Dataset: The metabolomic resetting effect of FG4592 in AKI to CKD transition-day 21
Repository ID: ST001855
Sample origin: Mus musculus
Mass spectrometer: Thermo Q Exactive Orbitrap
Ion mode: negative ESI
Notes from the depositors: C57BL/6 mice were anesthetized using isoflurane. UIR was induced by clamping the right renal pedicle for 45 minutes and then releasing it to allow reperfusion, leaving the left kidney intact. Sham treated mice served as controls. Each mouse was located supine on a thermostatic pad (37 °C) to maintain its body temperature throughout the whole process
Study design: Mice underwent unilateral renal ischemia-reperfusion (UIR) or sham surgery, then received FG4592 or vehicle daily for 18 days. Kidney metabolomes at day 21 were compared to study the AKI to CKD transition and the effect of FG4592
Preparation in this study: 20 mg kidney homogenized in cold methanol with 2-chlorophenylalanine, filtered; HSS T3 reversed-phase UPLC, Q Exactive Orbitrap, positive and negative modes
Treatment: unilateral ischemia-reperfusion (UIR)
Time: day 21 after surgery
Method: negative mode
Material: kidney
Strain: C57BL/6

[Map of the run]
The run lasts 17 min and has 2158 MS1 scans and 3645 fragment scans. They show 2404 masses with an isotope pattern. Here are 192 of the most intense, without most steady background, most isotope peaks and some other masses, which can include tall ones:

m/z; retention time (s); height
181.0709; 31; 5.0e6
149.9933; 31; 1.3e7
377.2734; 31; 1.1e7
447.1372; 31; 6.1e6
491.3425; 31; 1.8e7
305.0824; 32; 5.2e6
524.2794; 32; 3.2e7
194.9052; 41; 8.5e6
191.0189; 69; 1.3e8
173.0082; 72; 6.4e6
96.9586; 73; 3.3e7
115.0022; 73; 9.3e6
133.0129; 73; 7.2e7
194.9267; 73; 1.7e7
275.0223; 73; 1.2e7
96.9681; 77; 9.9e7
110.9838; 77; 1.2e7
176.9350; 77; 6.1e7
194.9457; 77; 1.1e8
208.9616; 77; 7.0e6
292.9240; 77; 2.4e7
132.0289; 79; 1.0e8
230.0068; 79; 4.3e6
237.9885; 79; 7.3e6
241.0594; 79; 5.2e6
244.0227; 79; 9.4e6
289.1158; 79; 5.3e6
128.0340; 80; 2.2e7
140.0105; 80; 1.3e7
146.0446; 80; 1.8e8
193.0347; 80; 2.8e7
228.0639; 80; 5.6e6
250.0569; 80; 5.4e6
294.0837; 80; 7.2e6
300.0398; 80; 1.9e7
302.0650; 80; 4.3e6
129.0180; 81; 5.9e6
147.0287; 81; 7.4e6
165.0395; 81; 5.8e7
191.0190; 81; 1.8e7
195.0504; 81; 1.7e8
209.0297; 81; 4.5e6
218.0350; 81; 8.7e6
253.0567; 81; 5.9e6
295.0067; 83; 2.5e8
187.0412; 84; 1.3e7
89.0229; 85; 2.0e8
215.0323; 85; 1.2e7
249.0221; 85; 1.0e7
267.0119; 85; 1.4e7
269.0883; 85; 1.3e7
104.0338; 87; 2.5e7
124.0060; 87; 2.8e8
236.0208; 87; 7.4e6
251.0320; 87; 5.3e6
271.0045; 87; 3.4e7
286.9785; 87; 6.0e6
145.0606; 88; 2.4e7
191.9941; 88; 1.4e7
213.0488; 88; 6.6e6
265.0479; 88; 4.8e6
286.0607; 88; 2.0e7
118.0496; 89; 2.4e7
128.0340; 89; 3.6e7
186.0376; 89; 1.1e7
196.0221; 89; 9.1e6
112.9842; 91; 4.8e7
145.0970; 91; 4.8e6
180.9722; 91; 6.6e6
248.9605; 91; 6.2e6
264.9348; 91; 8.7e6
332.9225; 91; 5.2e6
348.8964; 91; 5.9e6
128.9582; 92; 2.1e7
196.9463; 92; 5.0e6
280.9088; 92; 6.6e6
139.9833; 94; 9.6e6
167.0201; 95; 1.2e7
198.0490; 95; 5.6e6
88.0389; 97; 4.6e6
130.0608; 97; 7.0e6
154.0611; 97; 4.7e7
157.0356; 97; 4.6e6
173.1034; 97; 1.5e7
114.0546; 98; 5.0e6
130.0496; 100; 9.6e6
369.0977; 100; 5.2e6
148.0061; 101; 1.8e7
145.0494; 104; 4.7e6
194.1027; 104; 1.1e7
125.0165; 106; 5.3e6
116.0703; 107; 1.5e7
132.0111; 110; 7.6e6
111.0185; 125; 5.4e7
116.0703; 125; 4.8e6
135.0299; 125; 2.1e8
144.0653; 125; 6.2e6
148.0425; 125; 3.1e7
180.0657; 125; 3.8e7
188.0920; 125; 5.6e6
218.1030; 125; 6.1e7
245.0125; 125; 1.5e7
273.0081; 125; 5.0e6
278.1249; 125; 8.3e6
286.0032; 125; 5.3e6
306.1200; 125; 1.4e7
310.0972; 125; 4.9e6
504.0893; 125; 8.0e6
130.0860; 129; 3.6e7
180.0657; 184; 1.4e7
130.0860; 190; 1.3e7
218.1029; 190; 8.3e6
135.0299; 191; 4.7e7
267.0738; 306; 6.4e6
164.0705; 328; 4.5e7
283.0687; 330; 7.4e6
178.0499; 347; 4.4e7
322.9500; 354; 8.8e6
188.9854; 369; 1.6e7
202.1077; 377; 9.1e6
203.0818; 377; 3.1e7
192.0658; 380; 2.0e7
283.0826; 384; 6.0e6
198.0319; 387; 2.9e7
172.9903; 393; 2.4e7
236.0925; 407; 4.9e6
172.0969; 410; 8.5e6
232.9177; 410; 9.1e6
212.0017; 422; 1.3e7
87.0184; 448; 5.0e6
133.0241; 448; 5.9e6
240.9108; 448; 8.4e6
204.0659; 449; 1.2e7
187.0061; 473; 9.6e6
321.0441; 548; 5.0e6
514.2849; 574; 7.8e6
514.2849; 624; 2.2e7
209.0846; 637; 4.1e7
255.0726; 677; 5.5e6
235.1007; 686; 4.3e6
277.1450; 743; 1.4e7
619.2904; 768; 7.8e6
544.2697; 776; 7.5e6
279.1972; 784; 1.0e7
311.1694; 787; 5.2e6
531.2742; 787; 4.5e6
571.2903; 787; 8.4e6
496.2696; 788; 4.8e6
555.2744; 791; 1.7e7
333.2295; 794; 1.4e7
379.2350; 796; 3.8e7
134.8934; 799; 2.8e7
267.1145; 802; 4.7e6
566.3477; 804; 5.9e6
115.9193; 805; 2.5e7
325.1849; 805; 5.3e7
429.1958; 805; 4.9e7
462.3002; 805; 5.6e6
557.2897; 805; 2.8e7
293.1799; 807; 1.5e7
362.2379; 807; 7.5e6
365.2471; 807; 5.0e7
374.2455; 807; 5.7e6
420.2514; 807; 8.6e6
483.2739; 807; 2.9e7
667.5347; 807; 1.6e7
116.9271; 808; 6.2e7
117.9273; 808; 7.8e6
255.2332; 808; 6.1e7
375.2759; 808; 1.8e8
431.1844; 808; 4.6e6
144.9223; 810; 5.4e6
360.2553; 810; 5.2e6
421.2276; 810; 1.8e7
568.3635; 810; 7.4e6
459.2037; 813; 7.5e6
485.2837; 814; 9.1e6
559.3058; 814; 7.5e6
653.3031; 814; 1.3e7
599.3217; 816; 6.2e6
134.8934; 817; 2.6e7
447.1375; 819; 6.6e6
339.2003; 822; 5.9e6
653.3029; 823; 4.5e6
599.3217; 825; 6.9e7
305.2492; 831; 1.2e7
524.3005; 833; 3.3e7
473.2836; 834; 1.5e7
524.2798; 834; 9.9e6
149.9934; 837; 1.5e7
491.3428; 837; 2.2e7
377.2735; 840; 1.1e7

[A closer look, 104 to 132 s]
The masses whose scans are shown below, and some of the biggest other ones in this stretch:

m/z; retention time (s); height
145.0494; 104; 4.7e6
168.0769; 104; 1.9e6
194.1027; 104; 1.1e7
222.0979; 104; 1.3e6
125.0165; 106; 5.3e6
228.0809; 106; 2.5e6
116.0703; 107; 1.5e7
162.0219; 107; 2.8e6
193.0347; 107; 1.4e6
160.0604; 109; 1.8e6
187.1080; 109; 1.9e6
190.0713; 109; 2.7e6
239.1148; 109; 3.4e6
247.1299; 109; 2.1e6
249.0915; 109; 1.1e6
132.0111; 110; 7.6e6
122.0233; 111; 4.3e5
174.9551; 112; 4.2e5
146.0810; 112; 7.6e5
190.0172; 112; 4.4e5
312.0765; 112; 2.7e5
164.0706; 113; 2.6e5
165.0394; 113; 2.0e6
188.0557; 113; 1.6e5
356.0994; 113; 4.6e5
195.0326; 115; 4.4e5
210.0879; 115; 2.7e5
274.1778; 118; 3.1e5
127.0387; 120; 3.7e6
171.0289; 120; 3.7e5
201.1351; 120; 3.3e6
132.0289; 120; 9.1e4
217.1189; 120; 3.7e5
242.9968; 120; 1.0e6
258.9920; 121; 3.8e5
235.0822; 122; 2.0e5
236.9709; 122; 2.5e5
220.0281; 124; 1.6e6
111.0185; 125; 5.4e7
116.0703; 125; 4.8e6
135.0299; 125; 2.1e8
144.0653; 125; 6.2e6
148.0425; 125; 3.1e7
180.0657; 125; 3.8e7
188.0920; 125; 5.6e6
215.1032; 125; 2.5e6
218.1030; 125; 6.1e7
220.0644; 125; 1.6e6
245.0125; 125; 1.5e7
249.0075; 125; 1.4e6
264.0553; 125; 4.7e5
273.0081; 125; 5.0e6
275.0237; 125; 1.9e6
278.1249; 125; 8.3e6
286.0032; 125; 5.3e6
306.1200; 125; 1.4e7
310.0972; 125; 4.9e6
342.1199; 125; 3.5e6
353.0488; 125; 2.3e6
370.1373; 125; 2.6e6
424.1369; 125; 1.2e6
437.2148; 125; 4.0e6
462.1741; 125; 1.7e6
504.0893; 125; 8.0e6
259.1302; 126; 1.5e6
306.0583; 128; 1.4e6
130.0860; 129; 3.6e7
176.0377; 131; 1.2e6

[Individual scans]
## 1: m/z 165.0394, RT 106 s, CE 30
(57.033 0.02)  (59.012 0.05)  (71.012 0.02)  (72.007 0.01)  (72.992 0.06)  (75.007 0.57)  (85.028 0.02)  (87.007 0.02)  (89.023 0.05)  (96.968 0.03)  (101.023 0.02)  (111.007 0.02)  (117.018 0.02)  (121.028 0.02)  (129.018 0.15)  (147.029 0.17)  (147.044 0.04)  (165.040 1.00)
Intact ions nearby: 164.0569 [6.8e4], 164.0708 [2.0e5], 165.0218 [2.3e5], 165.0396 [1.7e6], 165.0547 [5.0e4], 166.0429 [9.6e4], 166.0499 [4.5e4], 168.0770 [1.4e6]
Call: The ion is C5H9O6-.
Peak formulas, by exact mass: 57.033: C3H5O- loss of C2H4O5 | 59.012: C2H3O2- loss of C3H6O4 | 72.992: C2HO3- loss of C3H8O3 | 75.007: C2H3O3- loss of C3H6O3 | 85.028: C4H5O2- loss of CH4O4 | 87.007: C3H3O3- loss of C2H6O3 | 89.023: C3H5O3- loss of C2H4O3 | 111.007: C5H3O3- loss of 3 H2O | 129.018: C5H5O4- loss of 2 H2O | 147.029: C5H7O5- loss of H2O | 165.040: C5H9O6- precursor

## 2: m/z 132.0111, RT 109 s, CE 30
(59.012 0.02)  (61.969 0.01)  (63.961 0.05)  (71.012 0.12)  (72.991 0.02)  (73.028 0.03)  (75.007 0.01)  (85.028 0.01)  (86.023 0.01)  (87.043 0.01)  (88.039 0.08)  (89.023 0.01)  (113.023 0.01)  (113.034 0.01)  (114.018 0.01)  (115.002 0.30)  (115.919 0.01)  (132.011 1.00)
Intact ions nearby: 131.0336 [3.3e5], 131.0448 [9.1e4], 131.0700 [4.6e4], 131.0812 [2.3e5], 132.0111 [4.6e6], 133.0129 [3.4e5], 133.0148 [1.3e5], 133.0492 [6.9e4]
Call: Ion formula probably C4H6NO2S-.

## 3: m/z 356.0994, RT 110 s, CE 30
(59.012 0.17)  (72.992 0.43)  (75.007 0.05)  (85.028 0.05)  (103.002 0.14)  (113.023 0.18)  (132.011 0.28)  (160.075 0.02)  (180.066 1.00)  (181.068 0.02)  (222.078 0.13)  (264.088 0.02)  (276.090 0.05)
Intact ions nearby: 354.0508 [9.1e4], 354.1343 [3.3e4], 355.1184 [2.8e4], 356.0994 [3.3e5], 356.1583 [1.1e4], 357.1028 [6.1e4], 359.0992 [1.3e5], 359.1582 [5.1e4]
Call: Neutral losses: C6H8O6 to 180.066. Low-mass fragments fit 103.002 C3H3O4-, 72.992 C2HO3-, 59.012 C2H3O2-. Candidate ion formulas, none certain: C12H22NO9S- 0.41.

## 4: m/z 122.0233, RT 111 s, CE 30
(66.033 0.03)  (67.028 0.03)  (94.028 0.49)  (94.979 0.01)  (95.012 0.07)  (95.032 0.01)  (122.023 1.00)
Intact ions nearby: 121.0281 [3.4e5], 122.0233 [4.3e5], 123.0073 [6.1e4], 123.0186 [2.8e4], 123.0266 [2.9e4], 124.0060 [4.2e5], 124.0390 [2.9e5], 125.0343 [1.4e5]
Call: Likely formula C6H5NO2 ([M-H]-, ion C6H4NO2-).
Peak formulas, by exact mass: 66.033: C4H4N- loss of C2O2 | 94.028: C5H4NO- loss of CO | 95.012: C5H3O2- loss of HCN | 122.023: C6H4NO2- precursor

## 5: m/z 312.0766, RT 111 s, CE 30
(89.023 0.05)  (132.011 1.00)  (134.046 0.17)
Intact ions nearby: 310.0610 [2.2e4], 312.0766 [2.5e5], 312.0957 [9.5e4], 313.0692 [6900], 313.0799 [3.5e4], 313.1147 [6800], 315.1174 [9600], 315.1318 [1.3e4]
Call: Neutral losses: C6H12O6 to 132.011. Low-mass fragments fit 89.023 C3H5O3-. Candidate ion formulas, none certain: C10H20NO6P2- 0.21.

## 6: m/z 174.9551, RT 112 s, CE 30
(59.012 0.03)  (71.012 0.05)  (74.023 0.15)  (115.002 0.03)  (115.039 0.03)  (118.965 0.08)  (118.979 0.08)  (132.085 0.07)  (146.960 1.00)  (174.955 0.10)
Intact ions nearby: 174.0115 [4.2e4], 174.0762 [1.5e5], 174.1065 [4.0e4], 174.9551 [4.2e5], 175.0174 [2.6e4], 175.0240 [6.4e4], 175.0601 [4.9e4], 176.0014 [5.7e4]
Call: Reads as inorganic or metal-containing ion. This scan alone may not settle the call.

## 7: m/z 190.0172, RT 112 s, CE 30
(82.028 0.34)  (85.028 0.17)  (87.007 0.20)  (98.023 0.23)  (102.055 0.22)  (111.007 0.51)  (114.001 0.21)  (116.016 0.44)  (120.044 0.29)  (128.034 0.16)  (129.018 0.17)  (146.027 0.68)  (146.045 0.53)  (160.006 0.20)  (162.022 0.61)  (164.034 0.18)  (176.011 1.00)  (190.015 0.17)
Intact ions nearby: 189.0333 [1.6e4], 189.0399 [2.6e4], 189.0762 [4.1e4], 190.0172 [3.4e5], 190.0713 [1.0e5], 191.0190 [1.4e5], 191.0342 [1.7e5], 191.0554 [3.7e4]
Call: Neutral losses: CO to 162.022, CH2O to 160.006, CO2 to 146.027, C2H2O3 to 116.016. Low-mass fragments fit 102.055 C4H8NO2-, 87.007 C3H3O3-.

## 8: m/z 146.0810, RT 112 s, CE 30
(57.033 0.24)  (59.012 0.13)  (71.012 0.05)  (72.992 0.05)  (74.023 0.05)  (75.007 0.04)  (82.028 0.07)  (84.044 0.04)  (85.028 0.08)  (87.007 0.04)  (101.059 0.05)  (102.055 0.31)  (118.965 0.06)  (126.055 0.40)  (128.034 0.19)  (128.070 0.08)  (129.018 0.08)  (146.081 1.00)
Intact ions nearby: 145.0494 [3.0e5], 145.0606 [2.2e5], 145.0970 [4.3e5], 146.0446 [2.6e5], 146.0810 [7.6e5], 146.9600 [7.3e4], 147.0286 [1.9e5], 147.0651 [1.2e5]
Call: The ion is C6H12NO3-.
Peak formulas, by exact mass: 57.033: C3H5O- loss of C3H7NO2 | 59.012: C2H3O2- loss of C4H9NO | 71.012: C3H3O2- loss of C3H9NO | 72.992: C2HO3- loss of C4H11N | 74.023: C2H4NO2- loss of C4H8O | 75.007: C2H3O3- loss of C4H9N | 82.028: C4H4NO- | 84.044: C4H6NO- loss of C2H6O2 | 85.028: C4H5O2- loss of C2H7NO | 87.007: C3H3O3- loss of C3H9N | 101.059: C5H9O2- loss of CH3NO | 102.055: C4H8NO2- loss of C2H4O | 128.070: C6H10NO2- loss of H2O | 146.081: C6H12NO3- precursor

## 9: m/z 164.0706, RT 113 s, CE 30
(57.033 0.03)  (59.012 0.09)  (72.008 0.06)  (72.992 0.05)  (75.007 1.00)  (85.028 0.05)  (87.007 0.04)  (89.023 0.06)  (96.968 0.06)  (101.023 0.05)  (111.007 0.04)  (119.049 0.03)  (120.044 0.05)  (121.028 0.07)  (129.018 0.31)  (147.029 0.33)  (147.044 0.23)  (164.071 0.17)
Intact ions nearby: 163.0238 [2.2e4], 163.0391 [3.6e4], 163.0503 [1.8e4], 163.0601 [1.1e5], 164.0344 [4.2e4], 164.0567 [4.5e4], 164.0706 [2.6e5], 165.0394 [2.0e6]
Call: The ion is C9H10NO2-. Some main peaks are unassigned, so the spectrum may be mixed.

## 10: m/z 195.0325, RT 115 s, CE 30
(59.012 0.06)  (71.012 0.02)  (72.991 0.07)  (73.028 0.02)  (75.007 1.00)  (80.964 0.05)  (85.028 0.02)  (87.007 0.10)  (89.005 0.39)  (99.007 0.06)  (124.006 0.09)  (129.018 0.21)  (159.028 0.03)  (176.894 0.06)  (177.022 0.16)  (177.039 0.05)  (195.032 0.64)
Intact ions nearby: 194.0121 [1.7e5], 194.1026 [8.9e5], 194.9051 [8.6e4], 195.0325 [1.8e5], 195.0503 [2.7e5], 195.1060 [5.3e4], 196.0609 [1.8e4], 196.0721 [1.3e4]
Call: Likely formula C6H12O5S ([M-H]-, ion C6H11O5S-).
Structure candidates for C6H12O5S [M-H]-, most likely first: CSCC(O)C(O)C(O)C(=O)O (in silico) 17% | 6-methylsulfanyloxane-2,3,4,5-tetrol, CSC1OC(O)C(O)C(O)C1O 4% | S-methyl (2R,3R,4R)-2,3,4,5-tetrahydroxypentanethioate, CSC(=O)C(O)C(O)C(O)CO 4% | none of these 75%
Peak formulas, by exact mass: 59.012: C2H3O2- loss of C4H8O3S | 72.991: C2HO3- loss of C4H10O2S | 75.007: C2H3O3- loss of C4H8O2S | 80.964: HO3S- loss of C6H10O2 | 87.007: C3H3O3- loss of C3H8O2S | 89.005: C3H5OS- loss of C3H6O4 | 99.007: C4H3O3- | 129.018: C5H5O4- | 177.022: C6H9O4S- loss of H2O | 195.032: C6H11O5S- precursor

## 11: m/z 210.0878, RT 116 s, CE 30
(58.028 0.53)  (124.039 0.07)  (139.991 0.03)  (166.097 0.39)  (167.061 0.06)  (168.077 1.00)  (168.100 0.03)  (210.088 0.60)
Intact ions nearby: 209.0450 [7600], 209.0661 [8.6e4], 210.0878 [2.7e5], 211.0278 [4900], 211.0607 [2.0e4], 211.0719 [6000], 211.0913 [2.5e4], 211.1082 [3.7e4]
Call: Likely formula C9H13N3O3 ([M-H]-, ion C9H12N3O3-).
Structure candidates for C9H13N3O3 [M-H]-, most likely first: N-Acetyl-3-methylhistidine, CC(=O)NC(Cc1cncn1C)C(=O)O 36% | none of these 64%
Peak formulas, by exact mass: 58.028: C2H4NO- loss of C7H8N2O2 | 124.039: C6H6NO2- loss of C3H6N2O | 166.097: C8H12N3O- loss of CO2 | 168.077: C7H10N3O2- loss of C2H2O | 210.088: C9H12N3O3- precursor

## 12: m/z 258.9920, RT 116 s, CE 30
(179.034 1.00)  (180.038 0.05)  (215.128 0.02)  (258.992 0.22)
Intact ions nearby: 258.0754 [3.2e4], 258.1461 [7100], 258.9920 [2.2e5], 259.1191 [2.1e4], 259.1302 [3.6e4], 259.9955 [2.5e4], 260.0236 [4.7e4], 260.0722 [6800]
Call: Likely formula C9H8O7S ([M-H]-, ion C9H7O7S-).
Structure candidates for C9H8O7S [M-H]-, most likely first: caffeic acid 3-sulfate, O=C(O)C=Cc1ccc(O)c(OS(=O)(=O)O)c1 17% | Caffeic acid 4-O-sulfate, O=C(O)C=Cc1ccc(OS(=O)(=O)O)c(O)c1 17% | none of these 66%
Peak formulas, by exact mass: 179.034: C9H7O4- loss of SO3 | 258.992: C9H7O7S- precursor

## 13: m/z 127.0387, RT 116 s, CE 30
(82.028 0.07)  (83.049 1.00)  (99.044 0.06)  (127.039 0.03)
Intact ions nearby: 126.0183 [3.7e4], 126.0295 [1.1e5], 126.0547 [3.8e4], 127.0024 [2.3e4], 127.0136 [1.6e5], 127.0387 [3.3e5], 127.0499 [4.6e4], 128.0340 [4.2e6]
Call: The ion is C6H7O3-.
Peak formulas, by exact mass: 83.049: C5H7O- loss of CO2 | 99.044: C5H7O2- loss of CO | 127.039: C6H7O3- precursor

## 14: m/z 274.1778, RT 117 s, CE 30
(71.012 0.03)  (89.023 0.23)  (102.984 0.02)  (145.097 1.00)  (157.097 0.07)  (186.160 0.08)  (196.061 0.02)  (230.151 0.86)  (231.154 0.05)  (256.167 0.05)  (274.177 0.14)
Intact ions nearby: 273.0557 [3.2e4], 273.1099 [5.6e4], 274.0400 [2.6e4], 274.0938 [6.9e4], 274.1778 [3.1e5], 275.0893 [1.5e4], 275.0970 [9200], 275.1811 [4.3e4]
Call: Likely formula C12H25N3O4 ([M-H]-, ion C12H24N3O4-). Likely class: Carboxylic acids and derivatives.
Peak formulas, by exact mass: 89.023: C3H5O3- loss of C9H19N3O | 145.097: C6H13N2O2- loss of C6H11NO2 | 157.097: C7H13N2O2- loss of C5H11NO2 | 186.160: C9H20N3O- loss of C3H4O3 | 230.151: C10H20N3O3- loss of C2H4O | 274.177: C12H24N3O4- precursor

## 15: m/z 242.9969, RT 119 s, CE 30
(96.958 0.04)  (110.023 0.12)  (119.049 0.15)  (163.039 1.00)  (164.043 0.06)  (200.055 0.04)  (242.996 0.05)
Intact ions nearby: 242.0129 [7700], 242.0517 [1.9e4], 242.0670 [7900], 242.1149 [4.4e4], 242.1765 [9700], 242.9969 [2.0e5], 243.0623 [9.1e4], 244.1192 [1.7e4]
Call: Likely formula C9H8O6S ([M-H]-, ion C9H7O6S-).
Peak formulas, by exact mass: 96.958: HO4S- loss of C9H6O2 | 119.049: C8H7O- loss of CO5S | 163.039: C9H7O3- loss of SO3 | 242.996: C9H7O6S- precursor

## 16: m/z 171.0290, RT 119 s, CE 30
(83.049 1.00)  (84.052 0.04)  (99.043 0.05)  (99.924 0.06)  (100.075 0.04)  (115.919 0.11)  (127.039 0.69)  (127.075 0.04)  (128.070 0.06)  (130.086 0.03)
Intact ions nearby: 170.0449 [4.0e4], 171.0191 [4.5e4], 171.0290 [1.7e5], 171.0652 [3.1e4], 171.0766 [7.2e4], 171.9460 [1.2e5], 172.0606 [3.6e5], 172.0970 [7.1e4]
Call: The ion is C7H7O5-.
Peak formulas, by exact mass: 83.049: C5H7O- loss of C2O4 | 99.043: C5H7O2- loss of C2O3 | 127.039: C6H7O3- loss of CO2

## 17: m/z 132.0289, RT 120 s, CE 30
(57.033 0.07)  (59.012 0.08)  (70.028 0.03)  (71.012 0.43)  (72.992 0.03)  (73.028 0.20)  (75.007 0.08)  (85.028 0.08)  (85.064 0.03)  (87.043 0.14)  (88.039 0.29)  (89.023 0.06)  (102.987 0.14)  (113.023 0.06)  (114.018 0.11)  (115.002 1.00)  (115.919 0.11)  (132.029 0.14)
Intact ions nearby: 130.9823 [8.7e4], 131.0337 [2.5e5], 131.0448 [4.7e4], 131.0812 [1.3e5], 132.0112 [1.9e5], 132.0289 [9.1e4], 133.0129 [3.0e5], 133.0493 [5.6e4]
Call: [M-H]- of C4H7NO4; best candidate, uncertain: Aspartic acid, NC(CC(=O)O)C(=O)O. The spectrum may be mixed.
Structure candidates for C4H7NO4 [M-H]-, most likely first: Aspartic acid, NC(CC(=O)O)C(=O)O 63% | 4,4-dihydroxyazetidine-2-carboxylic acid, O=C(O)C1CC(O)(O)N1 4% | none of these 33%
Peak formulas, by exact mass: 57.033: C3H5O- loss of CHNO3 | 59.012: C2H3O2- loss of C2H3NO2 | 71.012: C3H3O2- loss of CH3NO2 | 73.028: C3H5O2- loss of CHNO2 | 75.007: C2H3O3- loss of C2H3NO | 88.039: C3H6NO2- loss of CO2 | 89.023: C3H5O3- loss of HNCO | 114.018: C4H4NO3- loss of H2O | 115.002: C4H3O4- loss of NH3 | 132.029: C4H6NO4- precursor

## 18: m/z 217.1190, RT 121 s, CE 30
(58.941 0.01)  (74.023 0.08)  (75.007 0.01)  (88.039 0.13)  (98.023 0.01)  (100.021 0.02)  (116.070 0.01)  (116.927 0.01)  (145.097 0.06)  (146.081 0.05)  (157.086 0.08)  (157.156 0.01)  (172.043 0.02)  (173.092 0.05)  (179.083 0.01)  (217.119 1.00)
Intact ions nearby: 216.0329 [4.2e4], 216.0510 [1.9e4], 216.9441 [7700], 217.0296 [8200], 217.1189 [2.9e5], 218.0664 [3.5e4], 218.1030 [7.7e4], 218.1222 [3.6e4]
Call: Likely formula C9H18N2O4 ([M-H]-, ion C9H17N2O4-).
Peak formulas, by exact mass: 74.023: C2H4NO2- loss of C7H13NO2 | 75.007: C2H3O3- loss of C7H14N2O | 88.039: C3H6NO2- loss of C6H11NO2 | 98.023: C4H4NO2- loss of C5H13NO2 | 116.070: C5H10NO2- loss of C4H7NO2 | 145.097: C6H13N2O2- loss of C3H4O2 | 146.081: C6H12NO3- loss of C3H5NO | 157.086: C8H13O3- loss of CH4N2O | 173.092: C7H13N2O3- loss of C2H4O | 217.119: C9H17N2O4- precursor

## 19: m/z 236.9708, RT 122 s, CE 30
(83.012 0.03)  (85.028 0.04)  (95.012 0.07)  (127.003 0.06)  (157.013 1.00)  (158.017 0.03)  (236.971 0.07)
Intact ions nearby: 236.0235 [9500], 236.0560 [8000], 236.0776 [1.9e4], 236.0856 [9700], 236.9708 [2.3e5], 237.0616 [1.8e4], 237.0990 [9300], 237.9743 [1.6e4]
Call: Likely formula C6H6O8S ([M-H]-, ion C6H5O8S-).
Peak formulas, by exact mass: 85.028: C4H5O2- loss of C2O6S | 95.012: C5H3O2- loss of CH2O6S | 127.003: C5H3O4- loss of CH2O4S | 157.013: C6H5O5- loss of SO3 | 236.971: C6H5O8S- precursor

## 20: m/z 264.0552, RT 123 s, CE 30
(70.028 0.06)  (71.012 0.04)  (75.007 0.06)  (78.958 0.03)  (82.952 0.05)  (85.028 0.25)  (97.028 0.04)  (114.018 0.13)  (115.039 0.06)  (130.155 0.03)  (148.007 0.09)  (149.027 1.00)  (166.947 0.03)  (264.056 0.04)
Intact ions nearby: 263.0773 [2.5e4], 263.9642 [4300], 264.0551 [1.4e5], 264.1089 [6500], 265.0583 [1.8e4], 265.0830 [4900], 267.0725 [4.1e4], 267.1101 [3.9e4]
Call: Low-mass fragments fit 114.018 C4H4NO3-, 75.007 C2H3O3-, 70.028 C3H4NO-. Candidate ion formulas, none certain: C9H14NO6S- 0.21.

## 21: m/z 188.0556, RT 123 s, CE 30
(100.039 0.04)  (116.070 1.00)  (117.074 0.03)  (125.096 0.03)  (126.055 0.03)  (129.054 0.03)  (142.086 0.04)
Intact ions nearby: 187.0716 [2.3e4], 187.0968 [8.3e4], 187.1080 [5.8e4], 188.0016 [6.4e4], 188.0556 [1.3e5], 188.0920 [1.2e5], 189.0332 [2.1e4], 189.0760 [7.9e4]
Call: The ion is C7H10NO5-. Likely class: Carboxylic acids and derivatives.
Peak formulas, by exact mass: 116.070: C5H10NO2- loss of C2O3

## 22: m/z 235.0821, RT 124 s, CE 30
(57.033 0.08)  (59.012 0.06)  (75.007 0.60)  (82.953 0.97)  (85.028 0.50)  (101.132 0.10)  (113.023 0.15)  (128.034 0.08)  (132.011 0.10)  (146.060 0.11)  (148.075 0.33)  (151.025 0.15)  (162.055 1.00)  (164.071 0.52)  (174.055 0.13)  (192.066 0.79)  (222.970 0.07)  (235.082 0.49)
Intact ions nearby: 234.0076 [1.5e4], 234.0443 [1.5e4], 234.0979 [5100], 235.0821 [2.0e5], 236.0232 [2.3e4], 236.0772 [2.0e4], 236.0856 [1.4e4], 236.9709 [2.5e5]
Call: Low-mass fragments fit 75.007 C2H3O3-, 59.012 C2H3O2-, 57.033 C3H5O-.

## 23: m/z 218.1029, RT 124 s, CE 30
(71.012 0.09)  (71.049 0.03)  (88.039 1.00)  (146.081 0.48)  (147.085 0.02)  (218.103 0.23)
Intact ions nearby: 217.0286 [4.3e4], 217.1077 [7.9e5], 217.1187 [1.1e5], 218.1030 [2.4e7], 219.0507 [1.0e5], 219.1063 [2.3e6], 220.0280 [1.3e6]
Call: Level 2: pantothenic acid | C9H17NO5 | [M-H]- | CC(C)(CO)C(O)C(=O)NCCC(=O)O.
Peak formulas, by exact mass: 71.012: C3H3O2- loss of C6H13NO3 | 71.049: C4H7O- (*C(C)(C)CO) | 88.039: C3H6NO2- loss of C6H10O3 | 146.081: C6H12NO3- (*NC(=O)C(O)C(C)(C)CO) | 218.103: C9H16NO5- precursor

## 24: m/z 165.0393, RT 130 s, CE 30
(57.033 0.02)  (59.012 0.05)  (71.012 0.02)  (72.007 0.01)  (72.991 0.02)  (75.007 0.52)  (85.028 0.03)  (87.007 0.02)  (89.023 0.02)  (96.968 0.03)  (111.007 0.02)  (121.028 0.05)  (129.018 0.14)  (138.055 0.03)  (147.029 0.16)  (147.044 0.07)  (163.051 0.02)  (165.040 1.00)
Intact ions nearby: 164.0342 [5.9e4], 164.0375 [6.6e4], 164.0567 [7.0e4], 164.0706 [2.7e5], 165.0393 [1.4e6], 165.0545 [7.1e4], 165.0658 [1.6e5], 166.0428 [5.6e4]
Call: Tentatively Xylonic acid, O=C(O)C(O)C(O)C(O)CO or a related isomer (C5H10O6, [M-H]-). Likely class: Organooxygen compounds.
Structure candidates for C5H10O6 [M-H]-, most likely first: Xylonic acid, O=C(O)C(O)C(O)C(O)CO 46% | none of these 54%
Peak formulas, by exact mass: 57.033: C3H5O- loss of C2H4O5 | 59.012: C2H3O2- loss of C3H6O4 | 75.007: C2H3O3- loss of C3H6O3 | 85.028: C4H5O2- loss of CH4O4 | 89.023: C3H5O3- loss of C2H4O3 | 111.007: C5H3O3- loss of 3 H2O | 129.018: C5H5O4- loss of 2 H2O | 147.029: C5H7O5- loss of H2O | 165.040: C5H9O6- precursor

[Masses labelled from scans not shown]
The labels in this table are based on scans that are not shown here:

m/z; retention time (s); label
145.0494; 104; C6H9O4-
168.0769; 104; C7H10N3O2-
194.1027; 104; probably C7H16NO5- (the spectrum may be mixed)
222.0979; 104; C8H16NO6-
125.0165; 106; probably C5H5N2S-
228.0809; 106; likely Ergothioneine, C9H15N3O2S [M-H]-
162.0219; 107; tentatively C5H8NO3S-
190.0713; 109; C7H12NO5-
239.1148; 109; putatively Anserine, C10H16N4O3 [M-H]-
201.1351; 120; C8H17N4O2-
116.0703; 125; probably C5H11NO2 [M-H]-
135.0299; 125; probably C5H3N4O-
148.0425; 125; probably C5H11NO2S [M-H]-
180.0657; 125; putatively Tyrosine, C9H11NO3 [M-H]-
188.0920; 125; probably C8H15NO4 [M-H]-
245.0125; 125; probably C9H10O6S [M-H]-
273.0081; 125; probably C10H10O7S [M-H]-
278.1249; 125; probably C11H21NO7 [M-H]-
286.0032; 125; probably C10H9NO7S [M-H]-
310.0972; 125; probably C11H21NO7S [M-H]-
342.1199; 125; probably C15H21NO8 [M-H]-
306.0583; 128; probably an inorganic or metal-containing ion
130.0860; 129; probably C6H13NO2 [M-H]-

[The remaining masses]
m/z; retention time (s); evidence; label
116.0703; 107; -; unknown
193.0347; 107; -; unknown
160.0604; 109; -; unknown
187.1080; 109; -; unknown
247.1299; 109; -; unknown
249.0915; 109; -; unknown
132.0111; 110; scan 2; tentatively C4H6NO2S-
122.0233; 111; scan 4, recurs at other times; probably C6H5NO2 [M-H]- (perhaps background, or a peak's tail)
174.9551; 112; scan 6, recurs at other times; probably an inorganic or metal-containing ion (perhaps background, or a peak's tail)
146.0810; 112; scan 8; C6H12NO3-
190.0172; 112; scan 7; unknown
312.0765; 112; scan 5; unknown
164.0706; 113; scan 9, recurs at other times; probably C9H10NO2- (the spectrum may be mixed) (perhaps background, or a peak's tail)
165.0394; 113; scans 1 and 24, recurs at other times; tentatively Xylonic acid or an isomer, C5H10O6 [M-H]- (perhaps background, or a peak's tail)
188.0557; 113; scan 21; C7H10NO5-
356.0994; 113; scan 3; unknown
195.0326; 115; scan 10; probably C6H12O5S [M-H]-
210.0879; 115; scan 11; probably C9H13N3O3 [M-H]-
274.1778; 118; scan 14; probably C12H25N3O4 [M-H]-
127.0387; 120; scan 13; C6H7O3-
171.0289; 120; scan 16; C7H7O5-
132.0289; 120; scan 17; tentatively Aspartic acid, C4H7NO4 [M-H]- (the spectrum may be mixed)
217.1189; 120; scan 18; probably C9H18N2O4 [M-H]-
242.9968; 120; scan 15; probably C9H8O6S [M-H]-
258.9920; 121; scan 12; probably C9H8O7S [M-H]-
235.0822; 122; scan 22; unknown
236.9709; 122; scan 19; probably C6H6O8S [M-H]-
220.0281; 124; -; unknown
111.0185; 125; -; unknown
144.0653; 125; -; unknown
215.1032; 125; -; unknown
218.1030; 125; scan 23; putatively pantothenic acid, C9H17NO5 [M-H]-
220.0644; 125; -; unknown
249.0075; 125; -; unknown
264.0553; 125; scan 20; unknown
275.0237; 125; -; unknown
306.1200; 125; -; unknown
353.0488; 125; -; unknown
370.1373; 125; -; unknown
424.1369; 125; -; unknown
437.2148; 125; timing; probably [2M-H]- of the molecule that gives 218.1030 (putatively pantothenic acid)
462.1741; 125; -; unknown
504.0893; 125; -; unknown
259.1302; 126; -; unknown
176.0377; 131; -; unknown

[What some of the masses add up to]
- At 125 s, 2 masses probably come from one molecule, putatively pantothenic acid (C9H17NO5): 218.1030 [M-H]- and 437.2148 [2M-H]-.